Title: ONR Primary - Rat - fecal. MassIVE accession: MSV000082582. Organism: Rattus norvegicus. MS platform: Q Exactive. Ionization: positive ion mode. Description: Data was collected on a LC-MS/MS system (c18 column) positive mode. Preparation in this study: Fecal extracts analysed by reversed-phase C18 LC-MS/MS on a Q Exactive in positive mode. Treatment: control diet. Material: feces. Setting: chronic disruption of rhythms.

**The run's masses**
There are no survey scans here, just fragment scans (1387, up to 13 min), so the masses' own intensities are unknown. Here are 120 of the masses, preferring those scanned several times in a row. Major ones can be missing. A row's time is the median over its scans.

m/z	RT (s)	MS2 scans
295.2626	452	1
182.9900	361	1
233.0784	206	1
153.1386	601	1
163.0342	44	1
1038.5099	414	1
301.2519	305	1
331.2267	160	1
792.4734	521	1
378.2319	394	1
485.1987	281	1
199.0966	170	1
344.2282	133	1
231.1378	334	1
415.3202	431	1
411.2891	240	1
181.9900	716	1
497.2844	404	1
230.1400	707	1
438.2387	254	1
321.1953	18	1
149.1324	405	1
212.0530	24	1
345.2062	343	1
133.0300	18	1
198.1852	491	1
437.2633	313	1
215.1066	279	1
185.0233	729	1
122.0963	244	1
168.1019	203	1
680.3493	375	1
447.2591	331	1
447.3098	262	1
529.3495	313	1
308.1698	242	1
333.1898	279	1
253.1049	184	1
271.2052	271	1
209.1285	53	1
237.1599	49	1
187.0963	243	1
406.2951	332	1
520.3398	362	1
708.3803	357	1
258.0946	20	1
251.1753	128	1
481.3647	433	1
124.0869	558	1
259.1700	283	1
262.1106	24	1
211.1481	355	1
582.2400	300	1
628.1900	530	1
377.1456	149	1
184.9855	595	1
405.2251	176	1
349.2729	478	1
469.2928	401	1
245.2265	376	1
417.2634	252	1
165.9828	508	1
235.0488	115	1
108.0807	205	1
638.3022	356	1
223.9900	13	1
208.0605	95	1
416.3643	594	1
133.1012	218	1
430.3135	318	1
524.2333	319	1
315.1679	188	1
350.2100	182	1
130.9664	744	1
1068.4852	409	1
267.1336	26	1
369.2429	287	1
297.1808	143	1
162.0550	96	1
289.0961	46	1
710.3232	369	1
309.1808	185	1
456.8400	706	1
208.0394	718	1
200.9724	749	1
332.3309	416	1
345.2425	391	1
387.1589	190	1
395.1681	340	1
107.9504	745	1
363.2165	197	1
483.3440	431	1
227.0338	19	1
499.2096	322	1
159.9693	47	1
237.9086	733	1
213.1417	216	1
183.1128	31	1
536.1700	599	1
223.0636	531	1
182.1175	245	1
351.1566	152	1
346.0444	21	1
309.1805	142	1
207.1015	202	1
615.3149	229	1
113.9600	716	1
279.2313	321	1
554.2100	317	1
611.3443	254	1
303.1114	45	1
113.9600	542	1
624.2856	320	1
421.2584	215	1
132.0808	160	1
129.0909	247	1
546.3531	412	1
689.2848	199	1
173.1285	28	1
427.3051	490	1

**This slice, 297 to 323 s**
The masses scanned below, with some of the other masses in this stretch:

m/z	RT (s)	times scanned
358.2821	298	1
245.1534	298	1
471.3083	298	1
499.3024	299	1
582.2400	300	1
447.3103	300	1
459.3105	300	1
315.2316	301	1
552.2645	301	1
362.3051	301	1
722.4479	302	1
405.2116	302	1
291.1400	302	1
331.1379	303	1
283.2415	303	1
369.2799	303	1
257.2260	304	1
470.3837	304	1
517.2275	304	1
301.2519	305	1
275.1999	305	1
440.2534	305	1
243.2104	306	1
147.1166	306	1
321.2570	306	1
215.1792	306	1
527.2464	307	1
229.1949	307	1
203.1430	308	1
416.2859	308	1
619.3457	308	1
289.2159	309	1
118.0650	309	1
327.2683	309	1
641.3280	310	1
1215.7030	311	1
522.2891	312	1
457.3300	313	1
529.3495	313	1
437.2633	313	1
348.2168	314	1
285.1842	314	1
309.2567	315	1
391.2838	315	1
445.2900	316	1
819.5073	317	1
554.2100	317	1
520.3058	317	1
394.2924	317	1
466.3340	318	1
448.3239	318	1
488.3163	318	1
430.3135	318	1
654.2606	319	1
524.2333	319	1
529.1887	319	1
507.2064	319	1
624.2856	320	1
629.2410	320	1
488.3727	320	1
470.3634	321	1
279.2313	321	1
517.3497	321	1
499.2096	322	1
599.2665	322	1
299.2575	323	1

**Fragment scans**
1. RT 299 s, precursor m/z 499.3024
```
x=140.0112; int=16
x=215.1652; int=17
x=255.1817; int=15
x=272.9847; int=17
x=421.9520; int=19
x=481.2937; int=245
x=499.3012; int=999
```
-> Best ion formula, uncertain: C28H44NaO6+.
Fragment ions:
- 499.3012 = C28H44NaO6+ precursor
- 481.2937 = C28H42NaO5+ (loss of H2O)
- 215.1652 = C12H23O3+
Structure candidates for C28H44O6 [M+Na]+, most likely first:
- CC(C)C(C)C1OC1C(C)(O)C1CCC2(O)C3=CC(=O)C4CC(O)C(O)CC4(C)C3CCC12C (0.20)
- CC(C)C(C)(O)C1OC1C(C)(O)C1CCC2(O)C3=CC(=O)C4CC(O)CCC4(C)C3CCC12C (0.04)
- none of these (0.76)

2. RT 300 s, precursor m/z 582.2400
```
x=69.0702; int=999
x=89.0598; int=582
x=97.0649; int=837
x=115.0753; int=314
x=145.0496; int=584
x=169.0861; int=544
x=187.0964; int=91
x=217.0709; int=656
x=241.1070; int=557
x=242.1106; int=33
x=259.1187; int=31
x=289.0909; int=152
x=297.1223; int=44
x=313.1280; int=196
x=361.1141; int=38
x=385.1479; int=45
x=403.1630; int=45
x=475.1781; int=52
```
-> Likely formula C24H36O15 ([M+NH4]+, ion C24H40NO15+).
Fragment ions:
- 385.1479 = C18H25O9+ (loss of C6H15NO6)
- 313.1280 = C15H21O7+
- 289.0909 = C12H17O8+
- 241.1070 = C12H17O5+
- 217.0709 = C9H13O6+
- 187.0964 = C9H15O4+
- 169.0861 = C9H13O3+
- 145.0496 = C6H9O4+
- 115.0753 = C6H11O2+
- 97.0649 = C6H9O+
- 89.0598 = C4H9O2+
- 69.0702 = C5H9+

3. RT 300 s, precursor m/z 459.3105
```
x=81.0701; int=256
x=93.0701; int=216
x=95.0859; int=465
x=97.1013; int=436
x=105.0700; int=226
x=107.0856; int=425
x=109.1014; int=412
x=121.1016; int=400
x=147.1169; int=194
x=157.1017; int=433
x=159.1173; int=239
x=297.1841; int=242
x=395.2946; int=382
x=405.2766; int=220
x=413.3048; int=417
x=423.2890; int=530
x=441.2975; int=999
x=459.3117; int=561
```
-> Ion formula C28H43O5+; adduct and structure open.
Fragment ions:
- 459.3117 = C28H43O5+ precursor
- 423.2890 = C28H39O3+ (loss of 2 H2O)
- 413.3048 = C27H41O3+ (loss of CH2O2)
- 395.2946 = C27H39O2+ (loss of CH2O2 + H2O)
- 297.1841 = C20H25O2+ (loss of C8H18O3)
- 159.1173 = C12H15+
- 157.1017 = C12H13+
- 147.1169 = C11H15+
- 121.1016 = C9H13+
- 109.1014 = C8H13+
- 107.0856 = C8H11+
- 105.0700 = C8H9+
- 97.1013 = C7H13+
- 95.0859 = C7H11+
- 93.0701 = C7H9+
- 81.0701 = C6H9+

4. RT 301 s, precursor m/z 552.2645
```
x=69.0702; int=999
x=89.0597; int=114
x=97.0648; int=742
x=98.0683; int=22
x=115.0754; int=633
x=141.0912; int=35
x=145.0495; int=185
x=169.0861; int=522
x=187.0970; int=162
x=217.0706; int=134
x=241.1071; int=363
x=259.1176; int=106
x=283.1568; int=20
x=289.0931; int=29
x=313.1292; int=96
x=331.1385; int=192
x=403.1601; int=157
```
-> Likely formula C24H38O13 ([M+NH4]+, ion C24H42NO13+). Class: Carboxylic acids and derivatives.
Fragment ions:
- 403.1601 = C18H27O10+ (loss of C6H15NO3)
- 331.1385 = C15H23O8+
- 313.1292 = C15H21O7+
- 259.1176 = C12H19O6+
- 241.1071 = C12H17O5+
- 217.0706 = C9H13O6+
- 187.0970 = C9H15O4+
- 169.0861 = C9H13O3+
- 145.0495 = C6H9O4+
- 115.0754 = C6H11O2+
- 97.0648 = C6H9O+
- 89.0597 = C4H9O2+
- 69.0702 = C5H9+

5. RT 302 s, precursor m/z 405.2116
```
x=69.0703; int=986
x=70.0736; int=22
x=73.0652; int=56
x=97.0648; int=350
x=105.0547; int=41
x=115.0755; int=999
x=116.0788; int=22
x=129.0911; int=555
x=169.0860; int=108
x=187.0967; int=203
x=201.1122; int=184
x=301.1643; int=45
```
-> Likely formula C19H32O9 ([M+H]+, ion C19H33O9+).
Fragment ions:
- 301.1643 = C15H25O6+ (loss of C4H8O3)
- 201.1122 = C10H17O4+
- 187.0967 = C9H15O4+
- 169.0860 = C9H13O3+
- 129.0911 = C7H13O2+
- 115.0755 = C6H11O2+
- 105.0547 = C4H9O3+
- 97.0648 = C6H9O+
- 73.0652 = C4H9O+
- 69.0703 = C5H9+

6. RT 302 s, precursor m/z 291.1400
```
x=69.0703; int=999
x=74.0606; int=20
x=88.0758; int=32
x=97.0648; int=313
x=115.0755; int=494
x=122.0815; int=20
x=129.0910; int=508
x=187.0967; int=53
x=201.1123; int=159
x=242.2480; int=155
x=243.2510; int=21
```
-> Small ions: 129.0910 C7H13O2+, 115.0755 C6H11O2+, 97.0648 C6H9O+, 69.0703 C5H9+.

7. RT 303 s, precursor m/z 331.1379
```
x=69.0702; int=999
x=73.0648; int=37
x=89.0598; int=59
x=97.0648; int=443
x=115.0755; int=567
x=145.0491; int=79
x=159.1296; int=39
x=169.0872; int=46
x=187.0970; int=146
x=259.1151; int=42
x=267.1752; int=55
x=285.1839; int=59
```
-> Candidate ion formulas, none certain: C15H23O8+, score 0.80. If right, neutral C15H22O8, [M+H]+. Assuming C15H23O8+: assigned product ions: 187.0970 C9H15O4+, 145.0491 C6H9O4+, 115.0755 C6H11O2+, 97.0648 C6H9O+, 89.0598 C4H9O2+, 69.0702 C5H9+.

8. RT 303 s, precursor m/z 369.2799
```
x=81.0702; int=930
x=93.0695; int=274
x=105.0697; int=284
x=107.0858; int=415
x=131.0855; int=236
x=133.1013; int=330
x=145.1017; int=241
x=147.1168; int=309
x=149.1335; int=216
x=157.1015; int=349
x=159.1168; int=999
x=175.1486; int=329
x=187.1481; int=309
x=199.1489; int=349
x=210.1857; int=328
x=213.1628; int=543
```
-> Best ion formula, uncertain: C25H37O2+.
Fragment ions:
- 199.1489 = C15H19+ (loss of C10H18O2)
- 187.1481 = C14H19+ (loss of C11H18O2)
- 175.1486 = C13H19+ (loss of C12H18O2)
- 159.1168 = C12H15+
- 157.1015 = C12H13+
- 149.1335 = C11H17+
- 147.1168 = C11H15+
- 145.1017 = C11H13+
- 133.1013 = C10H13+
- 131.0855 = C10H11+
- 107.0858 = C8H11+
- 105.0697 = C8H9+
- 93.0695 = C7H9+
- 81.0702 = C6H9+

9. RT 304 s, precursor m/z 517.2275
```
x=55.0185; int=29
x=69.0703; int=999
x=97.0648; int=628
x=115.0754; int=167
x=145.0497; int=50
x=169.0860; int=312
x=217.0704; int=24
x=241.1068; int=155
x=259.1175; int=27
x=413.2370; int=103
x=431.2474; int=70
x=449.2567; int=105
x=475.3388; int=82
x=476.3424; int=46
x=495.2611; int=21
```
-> Comes out with scan 4, and the two masses fit one molecule, C24H38O13, as [M+NH4]+ there and [M+H-H2O]+ here. So this ion is probably C24H37O12+.
Fragment ions:
- 241.1068 = C12H17O5+
- 169.0860 = C9H13O3+
- 145.0497 = C6H9O4+
- 115.0754 = C6H11O2+
- 97.0648 = C6H9O+
- 69.0703 = C5H9+

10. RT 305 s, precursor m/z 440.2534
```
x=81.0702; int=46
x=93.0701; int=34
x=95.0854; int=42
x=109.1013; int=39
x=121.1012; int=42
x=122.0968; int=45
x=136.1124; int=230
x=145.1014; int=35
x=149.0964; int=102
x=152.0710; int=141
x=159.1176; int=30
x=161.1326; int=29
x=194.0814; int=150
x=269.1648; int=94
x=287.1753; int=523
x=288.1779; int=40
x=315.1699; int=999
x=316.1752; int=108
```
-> Best ion formula, uncertain: C25H34N3O4+. The call may need more than this one scan.
Fragment ions:
- 315.1699 = C18H23N2O3+ (loss of C7H11NO)
- 287.1753 = C17H23N2O2+ (loss of C8H11NO2)
- 269.1648 = C17H21N2O+ (loss of C8H13NO3)
- 194.0814 = C10H12NO3+
- 152.0710 = C8H10NO2+
- 149.0964 = C10H13O+
- 136.1124 = C9H14N+
- 122.0968 = C8H12N+
- 121.1012 = C9H13+
- 95.0854 = C7H11+
- 81.0702 = C6H9+

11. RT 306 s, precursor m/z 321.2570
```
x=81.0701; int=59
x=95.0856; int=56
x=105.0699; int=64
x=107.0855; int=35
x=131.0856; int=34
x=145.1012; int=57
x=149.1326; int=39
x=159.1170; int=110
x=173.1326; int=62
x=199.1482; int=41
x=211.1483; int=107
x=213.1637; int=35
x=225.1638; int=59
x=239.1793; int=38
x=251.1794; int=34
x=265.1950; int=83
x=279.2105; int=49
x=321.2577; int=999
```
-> Best ion formula, uncertain: C24H33+. This scan alone may not settle the call.
Fragment ions:
- 321.2577 = C24H33+ precursor
- 279.2105 = C21H27+ (loss of C3H6)
- 265.1950 = C20H25+ (loss of C4H8)
- 251.1794 = C19H23+ (loss of C5H10)
- 239.1793 = C18H23+ (loss of C6H10)
- 225.1638 = C17H21+ (loss of C7H12)
- 213.1637 = C16H21+ (loss of C8H12)
- 211.1483 = C16H19+ (loss of C8H14)
- 199.1482 = C15H19+ (loss of C9H14)
- 173.1326 = C13H17+ (loss of C11H16)
- 159.1170 = C12H15+ (loss of C12H18)
- 149.1326 = C11H17+ (loss of C13H16)
- 145.1012 = C11H13+ (loss of C13H20)
- 131.0856 = C10H11+ (loss of C14H22)
- 107.0855 = C8H11+
- 105.0699 = C8H9+
- 95.0856 = C7H11+
- 81.0701 = C6H9+
Structure candidates for C24H36O2 [M+H-2H2O]+, most likely first:
- CC12CCC(O)CC1=CC(O)C1C2CCC2(C)C(C3=CCCC3)CCC12 (0.26)
- CC#CC(C)(O)C1CCC2C3CC=C4CC(O)CCC4(C)C3CCC21C (0.05)
- CC12CCC(C3=CCCC3)CC1=CC(O)C1C2CCC2(C)C(O)CCC12 (0.05)
- C=CCC1(O)CC2C3CC=C4CC(O)CCC4(C)C3CCC2(C)C1=CC (0.03)
- none of these (0.61)

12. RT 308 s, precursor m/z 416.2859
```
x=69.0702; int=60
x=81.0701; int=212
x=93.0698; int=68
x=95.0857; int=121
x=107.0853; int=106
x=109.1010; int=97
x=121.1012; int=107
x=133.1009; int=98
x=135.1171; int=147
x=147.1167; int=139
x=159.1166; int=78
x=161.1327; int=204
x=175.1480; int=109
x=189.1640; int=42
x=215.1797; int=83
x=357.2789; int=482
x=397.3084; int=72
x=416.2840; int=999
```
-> [M+Na]+ of C24H40O4; probably ChenoDeoxyCholic acid, CC(CCC(=O)O)C1CCC2C3C(O)CC4CC(O)CCC4(C)C3CCC12C or a near isomer. Class: Steroids and steroid derivatives. The selected precursor is its M+1 isotope peak.

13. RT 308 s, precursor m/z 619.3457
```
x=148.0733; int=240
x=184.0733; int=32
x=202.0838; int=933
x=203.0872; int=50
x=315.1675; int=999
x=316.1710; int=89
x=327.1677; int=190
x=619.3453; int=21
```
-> [M+Na]+ of C33H48N4O6, probably Stercobilinogen, CCC1C(=O)NC(Cc2[nH]c(Cc3[nH]c(CC4NC(=O)C(C)C4CC)c(C)c3CCC(=O)O)c(CCC(=O)O)c2C)C1C.
Fragment ions:
- 619.3453 = C33H48N4NaO6+ precursor
- 202.0838 = C10H13NNaO2+
- 148.0733 = C7H11NNaO+
Structure candidates for C33H48N4O6 [M+Na]+, most likely first:
- Stercobilinogen, CCC1C(=O)NC(Cc2[nH]c(Cc3[nH]c(CC4NC(=O)C(C)C4CC)c(C)c3CCC(=O)O)c(CCC(=O)O)c2C)C1C (0.77)
- none of these (0.23)

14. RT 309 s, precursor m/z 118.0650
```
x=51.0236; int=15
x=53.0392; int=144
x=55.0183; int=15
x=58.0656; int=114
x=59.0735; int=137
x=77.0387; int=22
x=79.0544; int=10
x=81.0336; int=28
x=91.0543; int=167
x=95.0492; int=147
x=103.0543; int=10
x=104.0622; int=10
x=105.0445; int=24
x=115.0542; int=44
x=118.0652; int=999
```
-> Ion formula C8H8N+; adduct and structure open.

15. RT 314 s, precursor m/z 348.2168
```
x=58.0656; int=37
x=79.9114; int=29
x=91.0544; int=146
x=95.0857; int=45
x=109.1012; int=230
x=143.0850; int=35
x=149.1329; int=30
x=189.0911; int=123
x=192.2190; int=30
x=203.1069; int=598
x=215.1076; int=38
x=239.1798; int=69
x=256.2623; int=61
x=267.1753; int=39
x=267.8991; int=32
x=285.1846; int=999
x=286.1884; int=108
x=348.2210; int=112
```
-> Ion formula C20H30NO4+; adduct and structure open.
Fragment ions:
- 348.2210 = C20H30NO4+ precursor
- 285.1846 = C19H25O2+ (loss of CH5NO2)
- 239.1798 = C18H23+ (loss of C2H7NO4)
- 203.1069 = C13H15O2+ (loss of C7H15NO2)
- 189.0911 = C12H13O2+ (loss of C8H17NO2)
- 109.1012 = C8H13+
- 95.0857 = C7H11+
- 91.0544 = C7H7+

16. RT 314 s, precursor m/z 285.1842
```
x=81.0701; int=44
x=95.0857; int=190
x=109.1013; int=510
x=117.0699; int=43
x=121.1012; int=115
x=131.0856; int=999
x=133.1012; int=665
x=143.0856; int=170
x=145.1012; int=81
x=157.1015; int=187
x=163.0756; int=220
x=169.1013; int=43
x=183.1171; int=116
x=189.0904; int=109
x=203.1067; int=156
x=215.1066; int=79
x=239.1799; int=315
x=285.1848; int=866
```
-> Ion formula C19H25O2+; adduct and structure open.
Fragment ions:
- 285.1848 = C19H25O2+ precursor
- 239.1799 = C18H23+ (loss of CH2O2)
- 215.1066 = C14H15O2+ (loss of C5H10)
- 203.1067 = C13H15O2+ (loss of C6H10)
- 189.0904 = C12H13O2+ (loss of C7H12)
- 183.1171 = C14H15+ (loss of C5H10O2)
- 169.1013 = C13H13+ (loss of C6H12O2)
- 163.0756 = C10H11O2+ (loss of C9H14)
- 157.1015 = C12H13+ (loss of C7H12O2)
- 145.1012 = C11H13+ (loss of C8H12O2)
- 143.0856 = C11H11+ (loss of C8H14O2)
- 133.1012 = C10H13+ (loss of C9H12O2)
- 131.0856 = C10H11+ (loss of C9H14O2)
- 121.1012 = C9H13+ (loss of C10H12O2)
- 117.0699 = C9H9+ (loss of C10H16O2)
- 109.1013 = C8H13+ (loss of C11H12O2)
- 95.0857 = C7H11+ (loss of C12H14O2)
- 81.0701 = C6H9+

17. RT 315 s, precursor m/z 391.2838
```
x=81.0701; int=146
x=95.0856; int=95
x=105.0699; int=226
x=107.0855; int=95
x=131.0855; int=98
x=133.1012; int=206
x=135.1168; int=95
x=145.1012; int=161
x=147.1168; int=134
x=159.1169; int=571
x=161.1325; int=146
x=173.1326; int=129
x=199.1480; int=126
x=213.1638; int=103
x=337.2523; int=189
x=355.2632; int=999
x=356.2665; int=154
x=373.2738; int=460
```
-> Ion formula C24H39O4+; adduct and structure open.
Fragment ions:
- 373.2738 = C24H37O3+ (loss of H2O)
- 355.2632 = C24H35O2+ (loss of 2 H2O)
- 337.2523 = C24H33O+ (loss of 3 H2O)
- 213.1638 = C16H21+ (loss of C8H18O4)
- 199.1480 = C15H19+ (loss of C9H20O4)
- 173.1326 = C13H17+
- 161.1325 = C12H17+
- 159.1169 = C12H15+
- 147.1168 = C11H15+
- 145.1012 = C11H13+
- 135.1168 = C10H15+
- 133.1012 = C10H13+
- 131.0855 = C10H11+
- 107.0855 = C8H11+
- 105.0699 = C8H9+
- 95.0856 = C7H11+
- 81.0701 = C6H9+

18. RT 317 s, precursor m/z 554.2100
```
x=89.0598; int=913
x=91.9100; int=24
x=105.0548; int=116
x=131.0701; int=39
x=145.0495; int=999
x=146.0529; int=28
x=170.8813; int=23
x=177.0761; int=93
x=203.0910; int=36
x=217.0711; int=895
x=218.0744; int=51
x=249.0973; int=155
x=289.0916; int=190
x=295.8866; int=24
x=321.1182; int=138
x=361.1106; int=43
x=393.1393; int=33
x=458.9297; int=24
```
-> Small ions: 105.0548 C4H9O3+, 89.0598 C4H9O2+. Possible markers: 89.0598 (polyethylene glycol unit).

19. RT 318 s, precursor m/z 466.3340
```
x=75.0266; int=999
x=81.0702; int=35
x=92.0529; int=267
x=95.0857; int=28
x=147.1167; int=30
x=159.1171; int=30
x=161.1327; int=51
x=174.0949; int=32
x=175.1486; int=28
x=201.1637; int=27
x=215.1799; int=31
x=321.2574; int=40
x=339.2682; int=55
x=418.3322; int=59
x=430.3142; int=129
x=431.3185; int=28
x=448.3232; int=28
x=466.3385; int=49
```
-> Tentatively CSCCNC(=O)CCC(C)C1CCC2C3CCC4CC(O)CCC4(C)C3CC(O)C12C or a related isomer (C27H47NO3S, [M+H]+). Class: Steroids and steroid derivatives.
Fragment ions:
- 466.3385 = C27H48NO3S+ precursor
- 430.3142 = C27H44NOS+ (loss of 2 H2O)
- 418.3322 = C26H44NO3+ (loss of CH4S)
- 339.2682 = C24H35O+
- 321.2574 = C24H33+
- 161.1327 = C12H17+
- 92.0529 = C3H10NS+
- 75.0266 = C3H7S+
Structure candidates for C27H47NO3S [M+H]+, most likely first:
- CSCCNC(=O)CCC(C)C1CCC2C3CCC4CC(O)CCC4(C)C3CC(O)C12C (0.25)
- CSCCNC(=O)CCC(C)C1CCC2C3C(O)CC4CC(O)CCC4(C)C3CCC12C (0.19)
- none of these (0.56)

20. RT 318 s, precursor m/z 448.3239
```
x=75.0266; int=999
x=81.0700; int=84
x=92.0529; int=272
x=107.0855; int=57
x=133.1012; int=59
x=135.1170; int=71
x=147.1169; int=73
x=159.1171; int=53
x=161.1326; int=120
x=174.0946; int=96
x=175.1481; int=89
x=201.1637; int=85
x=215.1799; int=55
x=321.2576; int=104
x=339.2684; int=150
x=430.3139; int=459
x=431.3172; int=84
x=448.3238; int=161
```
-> Elutes with scan 19, and together they fit one molecule, C27H47NO3S, as [M+H]+ there and [M+H-H2O]+ here. The ion is then C27H46NO2S+.
Fragment ions:
- 448.3238 = C27H46NO2S+ precursor
- 430.3139 = C27H44NOS+ (loss of H2O)
- 339.2684 = C24H35O+
- 321.2576 = C24H33+
- 215.1799 = C16H23+
- 201.1637 = C15H21+
- 175.1481 = C13H19+
- 174.0946 = C8H16NOS+
- 161.1326 = C12H17+
- 159.1171 = C12H15+
- 147.1169 = C11H15+
- 135.1170 = C10H15+
- 133.1012 = C10H13+
- 107.0855 = C8H11+
- 92.0529 = C3H10NS+
- 81.0700 = C6H9+
- 75.0266 = C3H7S+

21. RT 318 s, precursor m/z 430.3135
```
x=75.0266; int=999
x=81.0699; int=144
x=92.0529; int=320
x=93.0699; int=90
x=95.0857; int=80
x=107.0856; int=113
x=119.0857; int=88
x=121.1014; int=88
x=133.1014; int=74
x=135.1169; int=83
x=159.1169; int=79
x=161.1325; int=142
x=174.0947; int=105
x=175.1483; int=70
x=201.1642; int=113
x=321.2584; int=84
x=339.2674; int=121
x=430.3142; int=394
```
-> Elutes with scan 19, and together they fit one molecule, C27H47NO3S, as [M+H]+ there and [M+H-2H2O]+ here. The ion is then C27H44NOS+.
Fragment ions:
- 430.3142 = C27H44NOS+ precursor
- 339.2674 = C24H35O+ (loss of C3H9NS)
- 321.2584 = C24H33+
- 201.1642 = C15H21+
- 175.1483 = C13H19+
- 174.0947 = C8H16NOS+
- 161.1325 = C12H17+
- 159.1169 = C12H15+
- 135.1169 = C10H15+
- 133.1014 = C10H13+
- 121.1014 = C9H13+
- 119.0857 = C9H11+
- 107.0856 = C8H11+
- 95.0857 = C7H11+
- 93.0699 = C7H9+
- 92.0529 = C3H10NS+
- 81.0699 = C6H9+
- 75.0266 = C3H7S+

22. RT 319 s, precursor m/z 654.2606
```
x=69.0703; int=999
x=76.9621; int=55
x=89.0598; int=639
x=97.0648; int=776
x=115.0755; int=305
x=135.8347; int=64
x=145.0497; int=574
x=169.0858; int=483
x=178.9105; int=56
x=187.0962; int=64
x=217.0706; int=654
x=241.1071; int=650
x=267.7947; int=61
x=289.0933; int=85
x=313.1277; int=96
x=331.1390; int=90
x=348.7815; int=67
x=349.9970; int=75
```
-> Likely formula C27H40O17 ([M+NH4]+, ion C27H44NO17+). Class: Carboxylic acids and derivatives.
Fragment ions:
- 331.1390 = C15H23O8+
- 313.1277 = C15H21O7+
- 289.0933 = C12H17O8+
- 241.1071 = C12H17O5+
- 217.0706 = C9H13O6+
- 187.0962 = C9H15O4+
- 169.0858 = C9H13O3+
- 145.0497 = C6H9O4+
- 115.0755 = C6H11O2+
- 97.0648 = C6H9O+
- 89.0598 = C4H9O2+
- 69.0703 = C5H9+

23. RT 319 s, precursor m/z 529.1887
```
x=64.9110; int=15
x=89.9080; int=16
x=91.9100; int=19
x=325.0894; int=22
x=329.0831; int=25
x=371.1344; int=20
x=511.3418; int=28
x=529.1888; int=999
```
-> Likely formula C22H34O13 ([M+Na]+, ion C22H34NaO13+).

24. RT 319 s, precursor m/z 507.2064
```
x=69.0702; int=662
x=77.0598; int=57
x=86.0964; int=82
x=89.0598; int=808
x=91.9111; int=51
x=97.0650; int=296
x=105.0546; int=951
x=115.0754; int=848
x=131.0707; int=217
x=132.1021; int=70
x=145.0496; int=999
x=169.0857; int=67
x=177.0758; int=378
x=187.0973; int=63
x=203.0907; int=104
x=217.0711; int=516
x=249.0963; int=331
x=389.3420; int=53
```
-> Elutes with scan 23, and the two masses fit one molecule, C22H34O13, as [M+Na]+ there and [M+H]+ here. So this ion is probably C22H35O13+.
Fragment ions:
- 249.0963 = C10H17O7+
- 217.0711 = C9H13O6+
- 203.0907 = C9H15O5+
- 187.0973 = C9H15O4+
- 177.0758 = C7H13O5+
- 169.0857 = C9H13O3+
- 145.0496 = C6H9O4+
- 131.0707 = C6H11O3+
- 115.0754 = C6H11O2+
- 105.0546 = C4H9O3+
- 97.0650 = C6H9O+
- 89.0598 = C4H9O2+
- 77.0598 = C3H9O2+
- 69.0702 = C5H9+

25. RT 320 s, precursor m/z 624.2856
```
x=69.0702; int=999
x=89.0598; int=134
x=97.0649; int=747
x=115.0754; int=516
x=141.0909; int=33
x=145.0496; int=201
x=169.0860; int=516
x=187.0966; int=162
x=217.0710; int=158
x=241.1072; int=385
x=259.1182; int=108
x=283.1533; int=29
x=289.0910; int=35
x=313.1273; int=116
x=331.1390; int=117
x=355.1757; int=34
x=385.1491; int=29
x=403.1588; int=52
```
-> Likely formula C27H42O15 ([M+NH4]+, ion C27H46NO15+).
Fragment ions:
- 403.1588 = C18H27O10+
- 331.1390 = C15H23O8+
- 313.1273 = C15H21O7+
- 259.1182 = C12H19O6+
- 241.1072 = C12H17O5+
- 217.0710 = C9H13O6+
- 187.0966 = C9H15O4+
- 169.0860 = C9H13O3+
- 145.0496 = C6H9O4+
- 115.0754 = C6H11O2+
- 97.0649 = C6H9O+
- 89.0598 = C4H9O2+
- 69.0702 = C5H9+

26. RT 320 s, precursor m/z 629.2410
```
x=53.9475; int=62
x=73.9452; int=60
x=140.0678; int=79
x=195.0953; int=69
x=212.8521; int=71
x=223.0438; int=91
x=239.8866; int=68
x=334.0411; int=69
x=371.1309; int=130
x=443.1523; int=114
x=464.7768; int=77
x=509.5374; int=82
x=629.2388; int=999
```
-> Elutes with scan 25, and together they fit one molecule, C27H42O15, as [M+NH4]+ there and [M+Na]+ here. The ion is then C27H42NaO15+.

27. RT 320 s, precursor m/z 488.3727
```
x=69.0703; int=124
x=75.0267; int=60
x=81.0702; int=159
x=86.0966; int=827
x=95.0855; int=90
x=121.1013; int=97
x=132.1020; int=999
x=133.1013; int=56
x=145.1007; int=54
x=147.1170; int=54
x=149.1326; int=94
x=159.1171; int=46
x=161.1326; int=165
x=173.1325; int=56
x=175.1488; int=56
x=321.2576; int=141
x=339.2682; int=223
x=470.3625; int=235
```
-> Ion formula C30H50NO4+; adduct and structure open. Class: Steroids and steroid derivatives.
Fragment ions:
- 470.3625 = C30H48NO3+ (loss of H2O)
- 339.2682 = C24H35O+ (loss of C6H15NO3)
- 175.1488 = C13H19+
- 173.1325 = C13H17+
- 161.1326 = C12H17+
- 159.1171 = C12H15+
- 149.1326 = C11H17+
- 147.1170 = C11H15+
- 145.1007 = C11H13+
- 133.1013 = C10H13+
- 132.1020 = C6H14NO2+
- 121.1013 = C9H13+
- 95.0855 = C7H11+
- 86.0966 = C5H12N+
- 81.0702 = C6H9+
- 69.0703 = C5H9+

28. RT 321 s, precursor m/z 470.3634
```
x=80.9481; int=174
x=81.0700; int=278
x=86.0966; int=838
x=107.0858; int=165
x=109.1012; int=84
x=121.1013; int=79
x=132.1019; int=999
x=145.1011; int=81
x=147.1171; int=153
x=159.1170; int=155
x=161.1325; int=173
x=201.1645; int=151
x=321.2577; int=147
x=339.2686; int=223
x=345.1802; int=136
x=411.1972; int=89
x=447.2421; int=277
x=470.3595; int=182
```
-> Ion formula C30H48NO3+; adduct and structure open.
Fragment ions:
- 470.3595 = C30H48NO3+ precursor
- 339.2686 = C24H35O+ (loss of C6H13NO2)
- 321.2577 = C24H33+ (loss of C6H15NO3)
- 201.1645 = C15H21+
- 161.1325 = C12H17+
- 159.1170 = C12H15+
- 147.1171 = C11H15+
- 145.1011 = C11H13+
- 132.1019 = C6H14NO2+
- 121.1013 = C9H13+
- 109.1012 = C8H13+
- 107.0858 = C8H11+
- 86.0966 = C5H12N+
- 81.0700 = C6H9+

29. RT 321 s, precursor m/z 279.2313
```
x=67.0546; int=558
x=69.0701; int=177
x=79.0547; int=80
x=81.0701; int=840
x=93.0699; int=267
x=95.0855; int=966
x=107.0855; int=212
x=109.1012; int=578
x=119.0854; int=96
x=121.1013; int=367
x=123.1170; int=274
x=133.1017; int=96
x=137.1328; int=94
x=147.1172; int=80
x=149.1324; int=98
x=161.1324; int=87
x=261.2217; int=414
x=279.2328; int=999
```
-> Ion formula C18H31O2+; adduct and structure open. Class: Fatty Acyls.
Fragment ions:
- 279.2328 = C18H31O2+ precursor
- 261.2217 = C18H29O+ (loss of H2O)
- 161.1324 = C12H17+ (loss of C6H14O2)
- 149.1324 = C11H17+ (loss of C7H14O2)
- 147.1172 = C11H15+ (loss of C7H16O2)
- 137.1328 = C10H17+ (loss of C8H14O2)
- 133.1017 = C10H13+ (loss of C8H18O2)
- 123.1170 = C9H15+ (loss of C9H16O2)
- 121.1013 = C9H13+ (loss of C9H18O2)
- 119.0854 = C9H11+ (loss of C9H20O2)
- 109.1012 = C8H13+ (loss of C10H18O2)
- 107.0855 = C8H11+ (loss of C10H20O2)
- 95.0855 = C7H11+ (loss of C11H20O2)
- 93.0699 = C7H9+ (loss of C11H22O2)
- 81.0701 = C6H9+ (loss of C12H22O2)
- 79.0547 = C6H7+
- 69.0701 = C5H9+
- 67.0546 = C5H7+

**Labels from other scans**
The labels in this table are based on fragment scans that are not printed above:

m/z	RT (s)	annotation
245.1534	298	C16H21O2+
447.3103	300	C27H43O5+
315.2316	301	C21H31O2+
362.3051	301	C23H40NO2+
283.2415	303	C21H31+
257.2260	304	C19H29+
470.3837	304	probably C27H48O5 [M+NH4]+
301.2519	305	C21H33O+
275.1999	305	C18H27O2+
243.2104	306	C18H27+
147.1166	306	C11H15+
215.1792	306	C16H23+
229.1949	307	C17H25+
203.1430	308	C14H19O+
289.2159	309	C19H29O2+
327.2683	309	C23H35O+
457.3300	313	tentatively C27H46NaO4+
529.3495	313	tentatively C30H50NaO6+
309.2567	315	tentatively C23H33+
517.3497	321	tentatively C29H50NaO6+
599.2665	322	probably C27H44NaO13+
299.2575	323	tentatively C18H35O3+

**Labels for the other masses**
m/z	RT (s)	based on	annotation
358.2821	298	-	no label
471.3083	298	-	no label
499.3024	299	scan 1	tentatively C28H44NaO6+
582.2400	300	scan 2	probably C24H36O15 [M+NH4]+
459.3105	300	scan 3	C28H43O5+
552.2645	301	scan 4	probably C24H38O13 [M+NH4]+
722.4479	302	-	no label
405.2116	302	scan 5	probably C19H32O9 [M+H]+
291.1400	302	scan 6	no label
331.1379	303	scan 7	no label
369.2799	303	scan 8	tentatively C25H37O2+
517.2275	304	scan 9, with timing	probably [M+H-H2O]+ of the molecule that gives 552.2645 (C24H38O13)
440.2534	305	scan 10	tentatively C25H34N3O4+
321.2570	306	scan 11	tentatively C24H33+
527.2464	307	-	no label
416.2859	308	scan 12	perhaps an isotope peak of C24H40NaO4+
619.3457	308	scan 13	likely Stercobilinogen, C33H48N4O6 [M+Na]+
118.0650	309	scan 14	probably C8H8N+
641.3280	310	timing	probably [M+2Na-H]+ of the molecule that gives 619.3457 (likely Stercobilinogen)
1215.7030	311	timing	probably [2M+Na]+ of the molecule that gives 619.3457 (likely Stercobilinogen)
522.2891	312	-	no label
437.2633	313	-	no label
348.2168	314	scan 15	C20H30NO4+
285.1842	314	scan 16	C19H25O2+
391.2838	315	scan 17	C24H39O4+
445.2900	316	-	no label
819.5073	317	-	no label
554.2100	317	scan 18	no label
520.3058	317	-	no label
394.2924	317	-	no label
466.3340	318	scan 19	tentatively CSCCNC(=O)CCC(C)C1CCC2C3CCC4CC(O)CCC4(C)C3CC(O)C12C or an isomer, C27H47NO3S [M+H]+
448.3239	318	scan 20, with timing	probably [M+H-H2O]+ of the molecule that gives 466.3340 (C27H47NO3S)
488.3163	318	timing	probably [M+Na]+ of the molecule that gives 466.3340 (C27H47NO3S)
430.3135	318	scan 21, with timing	probably [M+H-2H2O]+ of the molecule that gives 466.3340 (C27H47NO3S)
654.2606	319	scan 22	probably C27H40O17 [M+NH4]+
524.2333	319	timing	probably [M+NH4]+ of the molecule that gives 529.1887 (C22H34O13)
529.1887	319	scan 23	probably C22H34O13 [M+Na]+
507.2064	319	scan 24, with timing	probably [M+H]+ of the molecule that gives 529.1887 (C22H34O13)
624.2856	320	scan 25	probably C27H42O15 [M+NH4]+
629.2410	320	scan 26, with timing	probably [M+Na]+ of the molecule that gives 624.2856 (C27H42O15)
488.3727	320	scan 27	C30H50NO4+
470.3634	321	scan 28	C30H48NO3+
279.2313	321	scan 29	C18H31O2+
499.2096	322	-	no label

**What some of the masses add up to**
- At 301 s, 2 masses probably come from one molecule, C24H38O13: 552.2645 [M+NH4]+ and 517.2275 [M+H-H2O]+.
- At 308 s, 3 masses probably come from one molecule, likely Stercobilinogen (C33H48N4O6): 619.3457 [M+Na]+, 641.3280 [M+2Na-H]+ and 1215.7030 [2M+Na]+.
- At 318 s, 4 masses probably come from one molecule, tentatively CSCCNC(=O)CCC(C)C1CCC2C3CCC4CC(O)CCC4(C)C3CC(O)C12C or an isomer (C27H47NO3S): 466.3340 [M+H]+, 488.3163 [M+Na]+, 448.3239 [M+H-H2O]+ and 430.3135 [M+H-2H2O]+.
- At 319 s, 3 masses probably come from one molecule, C22H34O13: 529.1887 [M+Na]+, 507.2064 [M+H]+ and 524.2333 [M+NH4]+.
- At 320 s, 2 masses probably come from one molecule, C27H42O15: 624.2856 [M+NH4]+ and 629.2410 [M+Na]+.